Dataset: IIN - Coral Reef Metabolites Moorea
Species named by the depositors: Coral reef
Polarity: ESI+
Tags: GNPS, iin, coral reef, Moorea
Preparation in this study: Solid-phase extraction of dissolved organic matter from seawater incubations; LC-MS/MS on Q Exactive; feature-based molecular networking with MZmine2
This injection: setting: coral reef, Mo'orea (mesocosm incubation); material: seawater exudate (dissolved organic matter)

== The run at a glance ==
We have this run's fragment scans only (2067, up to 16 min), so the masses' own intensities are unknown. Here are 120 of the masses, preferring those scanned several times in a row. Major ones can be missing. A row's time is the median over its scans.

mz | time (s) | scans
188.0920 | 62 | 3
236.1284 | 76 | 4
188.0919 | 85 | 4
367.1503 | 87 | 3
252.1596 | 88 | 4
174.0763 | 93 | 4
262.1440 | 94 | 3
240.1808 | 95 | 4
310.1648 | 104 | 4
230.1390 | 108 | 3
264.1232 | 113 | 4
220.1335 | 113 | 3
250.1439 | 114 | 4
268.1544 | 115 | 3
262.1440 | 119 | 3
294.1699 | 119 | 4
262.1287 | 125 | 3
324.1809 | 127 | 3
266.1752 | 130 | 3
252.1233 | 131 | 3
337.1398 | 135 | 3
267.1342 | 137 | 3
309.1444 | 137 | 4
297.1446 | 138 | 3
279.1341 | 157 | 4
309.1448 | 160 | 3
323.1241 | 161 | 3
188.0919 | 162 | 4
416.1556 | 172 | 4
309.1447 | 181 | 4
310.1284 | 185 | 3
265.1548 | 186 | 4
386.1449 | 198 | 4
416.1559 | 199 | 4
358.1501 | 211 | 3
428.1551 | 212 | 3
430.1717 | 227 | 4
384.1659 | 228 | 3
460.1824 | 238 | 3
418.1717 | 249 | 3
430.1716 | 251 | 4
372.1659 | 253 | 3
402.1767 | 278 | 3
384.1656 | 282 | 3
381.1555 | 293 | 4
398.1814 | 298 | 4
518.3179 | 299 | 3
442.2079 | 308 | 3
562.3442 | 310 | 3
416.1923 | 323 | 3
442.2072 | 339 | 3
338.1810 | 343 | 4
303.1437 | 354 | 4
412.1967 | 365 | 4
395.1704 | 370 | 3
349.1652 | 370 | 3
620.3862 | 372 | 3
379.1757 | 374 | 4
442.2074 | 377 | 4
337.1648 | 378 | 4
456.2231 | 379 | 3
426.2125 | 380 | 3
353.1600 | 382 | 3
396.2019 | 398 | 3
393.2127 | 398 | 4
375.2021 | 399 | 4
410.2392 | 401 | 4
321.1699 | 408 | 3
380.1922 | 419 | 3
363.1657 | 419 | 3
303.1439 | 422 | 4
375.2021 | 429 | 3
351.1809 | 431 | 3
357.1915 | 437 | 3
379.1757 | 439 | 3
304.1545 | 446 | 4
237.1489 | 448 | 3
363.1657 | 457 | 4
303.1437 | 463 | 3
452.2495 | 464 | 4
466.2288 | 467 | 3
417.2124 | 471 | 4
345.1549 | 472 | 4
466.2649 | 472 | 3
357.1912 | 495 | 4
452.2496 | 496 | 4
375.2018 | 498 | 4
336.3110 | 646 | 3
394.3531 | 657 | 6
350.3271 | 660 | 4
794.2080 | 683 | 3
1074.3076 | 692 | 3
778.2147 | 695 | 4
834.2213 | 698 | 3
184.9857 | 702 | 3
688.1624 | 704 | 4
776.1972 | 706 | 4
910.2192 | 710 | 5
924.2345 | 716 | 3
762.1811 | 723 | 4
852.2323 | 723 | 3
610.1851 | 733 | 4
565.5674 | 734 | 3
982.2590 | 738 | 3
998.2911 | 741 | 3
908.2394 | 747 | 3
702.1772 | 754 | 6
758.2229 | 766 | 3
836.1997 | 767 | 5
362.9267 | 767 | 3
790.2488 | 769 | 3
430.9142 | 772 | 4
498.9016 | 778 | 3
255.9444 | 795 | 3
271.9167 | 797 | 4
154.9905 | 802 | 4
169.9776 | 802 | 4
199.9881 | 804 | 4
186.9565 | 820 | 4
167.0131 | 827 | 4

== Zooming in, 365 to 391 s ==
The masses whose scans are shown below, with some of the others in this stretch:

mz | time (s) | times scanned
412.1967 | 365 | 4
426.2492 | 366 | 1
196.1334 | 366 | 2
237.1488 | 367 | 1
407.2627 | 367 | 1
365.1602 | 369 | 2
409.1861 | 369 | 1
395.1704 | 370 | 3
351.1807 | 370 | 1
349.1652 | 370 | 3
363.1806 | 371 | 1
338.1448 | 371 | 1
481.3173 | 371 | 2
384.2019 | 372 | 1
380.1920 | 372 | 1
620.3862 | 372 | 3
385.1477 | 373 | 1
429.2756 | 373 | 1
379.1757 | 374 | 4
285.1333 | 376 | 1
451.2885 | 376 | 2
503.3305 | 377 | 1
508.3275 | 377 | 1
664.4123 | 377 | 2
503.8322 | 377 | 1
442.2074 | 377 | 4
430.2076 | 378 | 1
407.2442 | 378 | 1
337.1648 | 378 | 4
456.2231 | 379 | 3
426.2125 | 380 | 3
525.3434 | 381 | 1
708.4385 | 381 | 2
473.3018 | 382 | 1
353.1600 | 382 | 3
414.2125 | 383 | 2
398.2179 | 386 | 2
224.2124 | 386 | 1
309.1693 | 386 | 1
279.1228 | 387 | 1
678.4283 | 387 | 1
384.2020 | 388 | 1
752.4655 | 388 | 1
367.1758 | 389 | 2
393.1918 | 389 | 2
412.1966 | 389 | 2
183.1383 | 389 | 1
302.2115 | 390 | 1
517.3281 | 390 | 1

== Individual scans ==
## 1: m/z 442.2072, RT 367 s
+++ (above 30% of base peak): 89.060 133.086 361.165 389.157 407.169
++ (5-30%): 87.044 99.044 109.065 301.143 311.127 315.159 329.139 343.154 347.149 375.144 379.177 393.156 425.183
C21H32NO9+; most likely C21H28O9 as [M+NH4]+. No structure assigned. (p = 0.93).
Annotated peaks:
87.044: C4H7O2+
89.060: C4H9O2+
99.044: C5H7O2+
109.065: C7H9O+
133.086: C6H13O3+
301.143: C18H21O4+
311.127: C19H19O4+
315.159: C19H23O4+
329.139: C19H21O5+
343.154: C20H23O5+
347.149: C19H23O6+
361.165: C20H25O6+
375.144: C20H23O7+
393.156: C20H25O8+
407.169: C21H27O8+ (H2O + NH3 lost)
425.183: C21H29O9+ (NH3 lost)

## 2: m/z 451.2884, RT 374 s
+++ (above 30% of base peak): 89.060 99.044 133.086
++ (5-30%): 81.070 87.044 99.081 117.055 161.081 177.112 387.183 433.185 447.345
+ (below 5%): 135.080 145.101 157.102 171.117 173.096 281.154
Fragments with one fitting formula: 161.081 C7H13O4+, 133.086 C6H13O3+, 117.055 C5H9O3+, 99.081 C6H11O+, 99.044 C5H7O2+, 89.060 C4H9O2+, 87.044 C4H7O2+, 81.070 C6H9+. Possible markers: 133.086 (polyethylene glycol unit), 89.060 (polyethylene glycol unit).

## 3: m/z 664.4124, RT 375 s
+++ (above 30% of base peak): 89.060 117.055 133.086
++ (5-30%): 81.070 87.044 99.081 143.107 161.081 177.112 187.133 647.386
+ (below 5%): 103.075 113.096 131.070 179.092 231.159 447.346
C29H62NO15+; most likely C29H58O15 as [M+NH4]+. No structure assigned. (p = 0.91).
Annotated peaks:
81.070: C6H9+
87.044: C4H7O2+
89.060: C4H9O2+
99.081: C6H11O+
117.055: C5H9O3+
131.070: C6H11O3+
133.086: C6H13O3+
143.107: C8H15O2+
161.081: C7H13O4+
177.112: C8H17O4+
187.133: C10H19O3+
647.386: C29H59O15+ (NH3 lost)

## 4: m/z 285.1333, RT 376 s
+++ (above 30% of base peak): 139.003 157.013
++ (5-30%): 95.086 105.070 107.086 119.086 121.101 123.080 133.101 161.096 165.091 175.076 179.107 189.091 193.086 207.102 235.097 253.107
Tentative formulas, best first: C14H21O6+, score 0.84. Top candidate: [M+H]+ of C14H20O6. Assuming C14H21O6+: peaks explained: 253.107 C13H17O5+, 235.097 C13H15O4+, 207.102 C12H15O3+, 193.086 C11H13O3+, 189.091 C12H13O2+, 179.107 C11H15O2+, 175.076 C11H11O2+, 165.091 C10H13O2+, 161.096 C11H13O+, 157.013 C6H5O5+, 133.101 C10H13+, 123.080 C8H11O+, 121.101 C9H13+, 119.086 C9H11+, 107.086 C8H11+, 105.070 C8H9+, 95.086 C7H11+. Mass differences fit CH4O to 253.107, C6H10O5 to 123.080, C6H12O6 to 105.070.

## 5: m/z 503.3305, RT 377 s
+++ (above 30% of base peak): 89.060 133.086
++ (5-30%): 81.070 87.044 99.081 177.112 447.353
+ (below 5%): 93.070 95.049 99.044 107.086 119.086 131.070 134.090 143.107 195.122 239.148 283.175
Fragments with one fitting formula: 133.086 C6H13O3+, 99.081 C6H11O+, 89.060 C4H9O2+, 87.044 C4H7O2+, 81.070 C6H9+. Possible markers: 133.086 (polyethylene glycol unit), 89.060 (polyethylene glycol unit).

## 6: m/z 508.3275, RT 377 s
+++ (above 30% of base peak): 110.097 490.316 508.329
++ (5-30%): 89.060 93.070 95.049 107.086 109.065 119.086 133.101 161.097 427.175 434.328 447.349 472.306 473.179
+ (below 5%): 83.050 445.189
Composition C28H46NO7+; not identified further. (p = 1.00).
Annotated peaks:
83.050: C5H7O+
93.070: C7H9+
95.049: C6H7O+
107.086: C8H11+
109.065: C7H9O+
110.097: C7H12N+
119.086: C9H11+
133.101: C10H13+
161.097: C11H13O+
434.328: C26H44NO4+ (C2H2O3 lost)
472.306: C28H42NO5+ (2 H2O lost)
490.316: C28H44NO6+ (H2O lost)
508.329: precursor

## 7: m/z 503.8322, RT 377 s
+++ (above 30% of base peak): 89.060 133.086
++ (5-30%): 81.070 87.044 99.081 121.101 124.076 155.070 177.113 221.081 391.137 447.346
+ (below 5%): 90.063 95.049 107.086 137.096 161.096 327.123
Fragments with one fitting formula: 155.070 C8H11O3+, 133.086 C6H13O3+, 124.076 C7H10NO+, 121.101 C9H13+, 99.081 C6H11O+, 89.060 C4H9O2+, 87.044 C4H7O2+, 81.070 C6H9+. Possible markers: 133.086 (polyethylene glycol unit), 89.060 (polyethylene glycol unit).

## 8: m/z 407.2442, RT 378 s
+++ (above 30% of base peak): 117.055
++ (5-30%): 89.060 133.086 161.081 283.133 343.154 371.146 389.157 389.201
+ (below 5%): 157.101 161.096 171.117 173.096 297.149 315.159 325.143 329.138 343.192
Tentative formulas, best first: C23H35O6+, score 0.18. Fragments with one fitting formula: 161.081 C7H13O4+, 133.086 C6H13O3+, 117.055 C5H9O3+, 89.060 C4H9O2+.

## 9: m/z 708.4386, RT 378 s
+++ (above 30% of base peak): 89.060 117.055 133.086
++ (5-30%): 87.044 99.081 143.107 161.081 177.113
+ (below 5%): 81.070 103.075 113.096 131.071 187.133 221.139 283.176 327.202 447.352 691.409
Ion formula probably C31H66NO16+. (p = 0.77).
Annotated peaks:
81.070: C6H9+
87.044: C4H7O2+
89.060: C4H9O2+
99.081: C6H11O+
117.055: C5H9O3+
133.086: C6H13O3+
143.107: C8H15O2+
161.081: C7H13O4+
177.113: C8H17O4+

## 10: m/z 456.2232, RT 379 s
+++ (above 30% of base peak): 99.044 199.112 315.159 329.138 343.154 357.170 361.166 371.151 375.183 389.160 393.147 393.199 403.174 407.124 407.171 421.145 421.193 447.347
Composition C22H34NO9+; not identified further. (p = 1.00).
Annotated peaks:
99.044: C5H7O2+
199.112: C14H15O+
315.159: C19H23O4+
329.138: C19H21O5+
343.154: C20H23O5+
357.170: C21H25O5+
361.166: C20H25O6+
371.151: C21H23O6+
389.160: C21H25O7+
403.174: C22H27O7+ (2 H2O + NH3 lost)
407.171: C21H27O8+

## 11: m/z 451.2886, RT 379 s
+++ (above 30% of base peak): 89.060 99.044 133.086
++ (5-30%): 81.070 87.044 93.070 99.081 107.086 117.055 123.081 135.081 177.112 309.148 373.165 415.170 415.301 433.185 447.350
Fragments with one fitting formula: 135.081 C9H11O+, 133.086 C6H13O3+, 123.081 C8H11O+, 117.055 C5H9O3+, 107.086 C8H11+, 99.081 C6H11O+, 99.044 C5H7O2+, 93.070 C7H9+, 89.060 C4H9O2+, 87.044 C4H7O2+, 81.070 C6H9+. Possible markers: 133.086 (polyethylene glycol unit), 89.060 (polyethylene glycol unit).

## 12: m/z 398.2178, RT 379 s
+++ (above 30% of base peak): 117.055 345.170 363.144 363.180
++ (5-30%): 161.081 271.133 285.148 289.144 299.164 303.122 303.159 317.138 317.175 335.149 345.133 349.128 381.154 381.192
C20H32NO7+; most likely C20H28O7 as [M+NH4]+. No structure assigned. (p = 0.97).
Annotated peaks:
117.055: C5H9O3+
161.081: C7H13O4+
271.133: C17H19O3+
285.148: C18H21O3+
289.144: C17H21O4+
299.164: C19H23O3+
303.122: C17H19O5+
303.159: C18H23O4+
317.138: C18H21O5+
317.175: C19H25O4+
335.149: C18H23O6+
345.170: C20H25O5+ (2 H2O + NH3 lost)
363.180: C20H27O6+ (H2O + NH3 lost)
381.192: C20H29O7+ (NH3 lost)

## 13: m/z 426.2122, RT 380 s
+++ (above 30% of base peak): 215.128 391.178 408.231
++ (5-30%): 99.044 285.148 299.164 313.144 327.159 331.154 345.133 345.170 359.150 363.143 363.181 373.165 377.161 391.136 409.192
C21H32NO8+; most likely C21H28O8 as [M+NH4]+. No structure assigned. (p = 0.94).
Annotated peaks:
99.044: C5H7O2+
215.128: C11H19O4+
285.148: C18H21O3+
299.164: C19H23O3+
313.144: C19H21O4+
327.159: C20H23O4+
331.154: C19H23O5+
345.133: C19H21O6+
345.170: C20H25O5+
359.150: C20H23O6+
363.181: C20H27O6+ (CH5NO2 lost)
373.165: C21H25O6+ (2 H2O + NH3 lost)
377.161: C20H25O7+

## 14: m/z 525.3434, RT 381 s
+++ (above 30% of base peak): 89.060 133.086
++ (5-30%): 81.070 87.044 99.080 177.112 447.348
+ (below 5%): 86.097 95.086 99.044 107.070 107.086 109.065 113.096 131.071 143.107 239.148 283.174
Tentative formulas, best first: C29H49O8+, score 0.84. Assuming C29H49O8+: fragments: 447.348 C28H47O4+, 131.071 C6H11O3+, 99.080 C6H11O+, 87.044 C4H7O2+, 81.070 C6H9+.

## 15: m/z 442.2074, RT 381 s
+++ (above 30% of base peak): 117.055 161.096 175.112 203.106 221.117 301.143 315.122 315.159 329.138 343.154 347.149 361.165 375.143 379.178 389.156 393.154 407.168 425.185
Composition C21H32NO9+; not identified further. (p = 1.00).
Annotated peaks:
117.055: C5H9O3+
161.096: C11H13O+
175.112: C12H15O+
203.106: C13H15O2+
221.117: C13H17O3+
301.143: C18H21O4+
315.122: C18H19O5+
315.159: C19H23O4+
329.138: C19H21O5+
343.154: C20H23O5+
347.149: C19H23O6+
361.165: C20H25O6+
375.143: C20H23O7+
393.154: C20H25O8+

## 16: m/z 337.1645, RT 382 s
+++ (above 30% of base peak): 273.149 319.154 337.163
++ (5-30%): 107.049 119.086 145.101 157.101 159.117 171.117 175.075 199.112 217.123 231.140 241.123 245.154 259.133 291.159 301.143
Composition C18H25O6+; not identified further. (p = 1.00).
Annotated peaks:
107.049: C7H7O+
119.086: C9H11+
145.101: C11H13+
157.101: C12H13+
159.117: C12H15+
171.117: C13H15+
175.075: C11H11O2+
199.112: C14H15O+
217.123: C14H17O2+
241.123: C16H17O2+
245.154: C16H21O2+ (C2H4O4 lost)
259.133: C16H19O3+ (C2H6O3 lost)
273.149: C17H21O3+ (CH2O2 + H2O lost)
291.159: C17H23O4+ (CH2O2 lost)
301.143: C18H21O4+ (2 H2O lost)
319.154: C18H23O5+ (H2O lost)
337.163: precursor

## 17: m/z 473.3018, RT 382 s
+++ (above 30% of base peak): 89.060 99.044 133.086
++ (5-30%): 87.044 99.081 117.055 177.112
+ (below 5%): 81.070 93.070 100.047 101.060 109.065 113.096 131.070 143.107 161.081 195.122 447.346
Tentative formulas, best first: C25H46O6P+, score 0.08. Fragments with one fitting formula: 133.086 C6H13O3+, 117.055 C5H9O3+, 99.081 C6H11O+, 99.044 C5H7O2+, 89.060 C4H9O2+, 87.044 C4H7O2+. Possible markers: 133.086 (polyethylene glycol unit), 89.060 (polyethylene glycol unit).

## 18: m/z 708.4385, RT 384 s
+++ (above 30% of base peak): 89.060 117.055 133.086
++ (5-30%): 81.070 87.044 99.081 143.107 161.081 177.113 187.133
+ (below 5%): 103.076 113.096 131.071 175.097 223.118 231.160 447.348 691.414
Ion formula probably C31H66NO16+. (p = 0.77).
Annotated peaks:
81.070: C6H9+
87.044: C4H7O2+
89.060: C4H9O2+
99.081: C6H11O+
103.076: C5H11O2+
117.055: C5H9O3+
133.086: C6H13O3+
143.107: C8H15O2+
161.081: C7H13O4+
177.113: C8H17O4+
187.133: C10H19O3+
231.160: C12H23O4+

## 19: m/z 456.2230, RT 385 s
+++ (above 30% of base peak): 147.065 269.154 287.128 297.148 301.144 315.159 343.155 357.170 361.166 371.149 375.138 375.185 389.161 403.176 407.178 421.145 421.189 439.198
C22H34NO9+; most likely C22H30O9 as [M+NH4]+. No structure assigned. (p = 0.91).
Annotated peaks:
147.065: C6H11O4+
297.148: C19H21O3+
315.159: C19H23O4+
343.155: C20H23O5+
357.170: C21H25O5+
361.166: C20H25O6+
371.149: C21H23O6+
389.161: C21H25O7+
403.176: C22H27O7+ (2 H2O + NH3 lost)
439.198: C22H31O9+ (NH3 lost)

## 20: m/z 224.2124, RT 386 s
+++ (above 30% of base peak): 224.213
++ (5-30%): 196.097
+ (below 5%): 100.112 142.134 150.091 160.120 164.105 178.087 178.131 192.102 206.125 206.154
Fragments with one fitting formula: 142.134 C7H16N3+, 100.112 C6H14N+.

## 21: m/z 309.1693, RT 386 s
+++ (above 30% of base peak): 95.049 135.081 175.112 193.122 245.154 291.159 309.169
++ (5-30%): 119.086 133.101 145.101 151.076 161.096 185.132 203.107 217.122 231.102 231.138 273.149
Composition C17H25O5+; not identified further. (p = 0.96).
Annotated peaks:
95.049: C6H7O+
119.086: C9H11+
133.101: C10H13+
135.081: C9H11O+
145.101: C11H13+
151.076: C9H11O2+
161.096: C11H13O+
175.112: C12H15O+
185.132: C14H17+
193.122: C12H17O2+
203.107: C13H15O2+
217.122: C14H17O2+ (C3H8O3 lost)
231.102: C14H15O3+
231.138: C15H19O2+ (C2H6O3 lost)
245.154: C16H21O2+ (CH2O2 + H2O lost)
273.149: C17H21O3+ (2 H2O lost)
291.159: C17H23O4+ (H2O lost)
309.169: precursor

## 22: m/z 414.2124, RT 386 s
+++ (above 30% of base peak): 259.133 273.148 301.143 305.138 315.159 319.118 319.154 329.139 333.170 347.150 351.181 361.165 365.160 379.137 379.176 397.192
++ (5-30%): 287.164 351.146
C20H32NO8+; most likely C20H28O8 as [M+NH4]+. No structure assigned. (p = 0.94).
Annotated peaks:
273.148: C17H21O3+
287.164: C18H23O3+
301.143: C18H21O4+
305.138: C17H21O5+
315.159: C19H23O4+
319.118: C17H19O6+
319.154: C18H23O5+
329.139: C19H21O5+
333.170: C19H25O5+
347.150: C19H23O6+
351.181: C19H27O6+ (CH5NO2 lost)
361.165: C20H25O6+ (2 H2O + NH3 lost)
365.160: C19H25O7+
379.176: C20H27O7+ (H2O + NH3 lost)

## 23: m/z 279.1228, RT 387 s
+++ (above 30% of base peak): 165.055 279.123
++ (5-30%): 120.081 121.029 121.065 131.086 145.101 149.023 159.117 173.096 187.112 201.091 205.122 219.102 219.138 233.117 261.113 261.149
C15H19O5+; most likely C15H18O5 as [M+H]+. No structure assigned. (p = 0.71).
Annotated peaks:
121.029: C7H5O2+
121.065: C8H9O+
131.086: C10H11+
145.101: C11H13+
149.023: C8H5O3+
159.117: C12H15+
165.055: C9H9O3+
173.096: C12H13O+
187.112: C13H15O+ (C2H4O4 lost)
201.091: C13H13O2+ (C2H6O3 lost)
205.122: C13H17O2+ (C2H2O3 lost)
219.102: C13H15O3+ (C2H4O2 lost)
233.117: C14H17O3+ (CH2O2 lost)
261.113: C15H17O4+ (H2O lost)
279.123: precursor

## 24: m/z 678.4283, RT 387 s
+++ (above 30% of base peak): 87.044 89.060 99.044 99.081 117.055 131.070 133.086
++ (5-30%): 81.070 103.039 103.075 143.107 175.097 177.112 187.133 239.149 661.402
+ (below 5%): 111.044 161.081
C30H64NO15+; most likely C30H60O15 as [M+NH4]+. No structure assigned. (p = 0.98).
Annotated peaks:
81.070: C6H9+
87.044: C4H7O2+
89.060: C4H9O2+
99.044: C5H7O2+
99.081: C6H11O+
103.039: C4H7O3+
103.075: C5H11O2+
117.055: C5H9O3+
131.070: C6H11O3+
133.086: C6H13O3+
143.107: C8H15O2+
161.081: C7H13O4+
175.097: C8H15O4+
177.112: C8H17O4+
187.133: C10H19O3+
239.149: C10H23O6+
661.402: C30H61O15+ (NH3 lost)

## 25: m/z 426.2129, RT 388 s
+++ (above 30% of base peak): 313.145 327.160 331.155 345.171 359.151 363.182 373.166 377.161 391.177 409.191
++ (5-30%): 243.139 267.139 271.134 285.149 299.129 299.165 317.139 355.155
C21H32NO8+; most likely C21H28O8 as [M+NH4]+. No structure assigned. (p = 0.95).
Annotated peaks:
267.139: C18H19O2+
285.149: C18H21O3+
299.129: C18H19O4+
299.165: C19H23O3+
313.145: C19H21O4+
317.139: C18H21O5+
327.160: C20H23O4+
331.155: C19H23O5+
345.171: C20H25O5+
355.155: C21H23O5+
359.151: C20H23O6+
363.182: C20H27O6+ (CH5NO2 lost)
373.166: C21H25O6+ (2 H2O + NH3 lost)

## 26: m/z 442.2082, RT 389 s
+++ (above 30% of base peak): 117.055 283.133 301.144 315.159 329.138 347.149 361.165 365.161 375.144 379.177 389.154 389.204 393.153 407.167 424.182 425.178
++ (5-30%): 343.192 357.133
Composition C21H32NO9+; not identified further. (p = 0.99).
Annotated peaks:
117.055: C5H9O3+
283.133: C18H19O3+
301.144: C18H21O4+
315.159: C19H23O4+
329.138: C19H21O5+
347.149: C19H23O6+
357.133: C20H21O6+
361.165: C20H25O6+
365.161: C19H25O7+ (C2H7NO2 lost)
375.144: C20H23O7+
389.204: C18H31NO8+•

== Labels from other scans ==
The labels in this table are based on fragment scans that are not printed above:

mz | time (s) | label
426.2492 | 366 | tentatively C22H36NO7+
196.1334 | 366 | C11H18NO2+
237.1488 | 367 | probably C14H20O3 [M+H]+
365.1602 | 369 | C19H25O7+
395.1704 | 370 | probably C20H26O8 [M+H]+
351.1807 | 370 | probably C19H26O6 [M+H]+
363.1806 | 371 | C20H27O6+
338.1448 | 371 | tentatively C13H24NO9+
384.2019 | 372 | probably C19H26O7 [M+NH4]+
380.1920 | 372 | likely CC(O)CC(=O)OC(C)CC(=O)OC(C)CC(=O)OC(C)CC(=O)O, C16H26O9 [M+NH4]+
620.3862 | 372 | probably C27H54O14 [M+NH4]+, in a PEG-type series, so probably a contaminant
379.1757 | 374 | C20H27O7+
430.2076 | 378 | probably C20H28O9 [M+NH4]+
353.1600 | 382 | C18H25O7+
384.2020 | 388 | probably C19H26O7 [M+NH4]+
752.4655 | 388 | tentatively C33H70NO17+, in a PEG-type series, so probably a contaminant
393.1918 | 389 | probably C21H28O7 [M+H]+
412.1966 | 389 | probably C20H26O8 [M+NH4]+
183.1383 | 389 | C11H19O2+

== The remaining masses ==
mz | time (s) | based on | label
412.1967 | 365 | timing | probably [M+NH4]+ of the molecule that gives 395.1704 (C20H26O8)
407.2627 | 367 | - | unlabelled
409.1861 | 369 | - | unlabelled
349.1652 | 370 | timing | probably [M+H-H2O]+ of the molecule that gives 384.2019 (C19H26O7)
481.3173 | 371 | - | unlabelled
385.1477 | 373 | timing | probably [M+Na]+ of the molecule that gives 380.1920 (C16H26O9)
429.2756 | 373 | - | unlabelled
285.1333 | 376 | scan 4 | unlabelled
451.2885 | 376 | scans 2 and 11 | unlabelled
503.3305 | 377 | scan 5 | unlabelled
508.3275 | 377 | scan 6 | C28H46NO7+
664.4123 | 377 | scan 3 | probably C29H58O15 [M+NH4]+, in a PEG-type series, so probably a contaminant
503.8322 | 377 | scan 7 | unlabelled
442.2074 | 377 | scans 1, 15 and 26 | probably C21H28O9 [M+NH4]+
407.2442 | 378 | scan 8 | unlabelled
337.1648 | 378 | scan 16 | C18H25O6+
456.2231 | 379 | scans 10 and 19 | probably C22H30O9 [M+NH4]+
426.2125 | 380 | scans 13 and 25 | probably C21H28O8 [M+NH4]+
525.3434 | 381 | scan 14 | unlabelled
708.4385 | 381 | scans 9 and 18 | tentatively C31H66NO16+, in a PEG-type series, so probably a contaminant
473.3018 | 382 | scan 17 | unlabelled
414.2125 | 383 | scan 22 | probably C20H28O8 [M+NH4]+
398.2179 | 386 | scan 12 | probably C20H28O7 [M+NH4]+
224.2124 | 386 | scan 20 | unlabelled
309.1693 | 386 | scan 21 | C17H25O5+
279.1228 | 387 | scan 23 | probably C15H18O5 [M+H]+
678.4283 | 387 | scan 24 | probably C30H60O15 [M+NH4]+
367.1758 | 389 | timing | probably [M+H]+ of the molecule that gives 384.2020 (C19H26O7)
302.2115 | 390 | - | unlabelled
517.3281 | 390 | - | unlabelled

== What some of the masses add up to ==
- At 370 s, 2 masses probably come from one molecule, C20H26O8: 395.1704 [M+H]+ and 412.1967 [M+NH4]+.
- At 372 s, 2 masses probably come from one molecule, C19H26O7: 384.2019 [M+NH4]+ and 349.1652 [M+H-H2O]+.
- At 372 s, 2 masses probably come from one molecule, likely CC(O)CC(=O)OC(C)CC(=O)OC(C)CC(=O)OC(C)CC(=O)O (C16H26O9): 380.1920 [M+NH4]+ and 385.1477 [M+Na]+.
- At 388 s, 2 masses probably come from one molecule, C19H26O7: 384.2020 [M+NH4]+ and 367.1758 [M+H]+.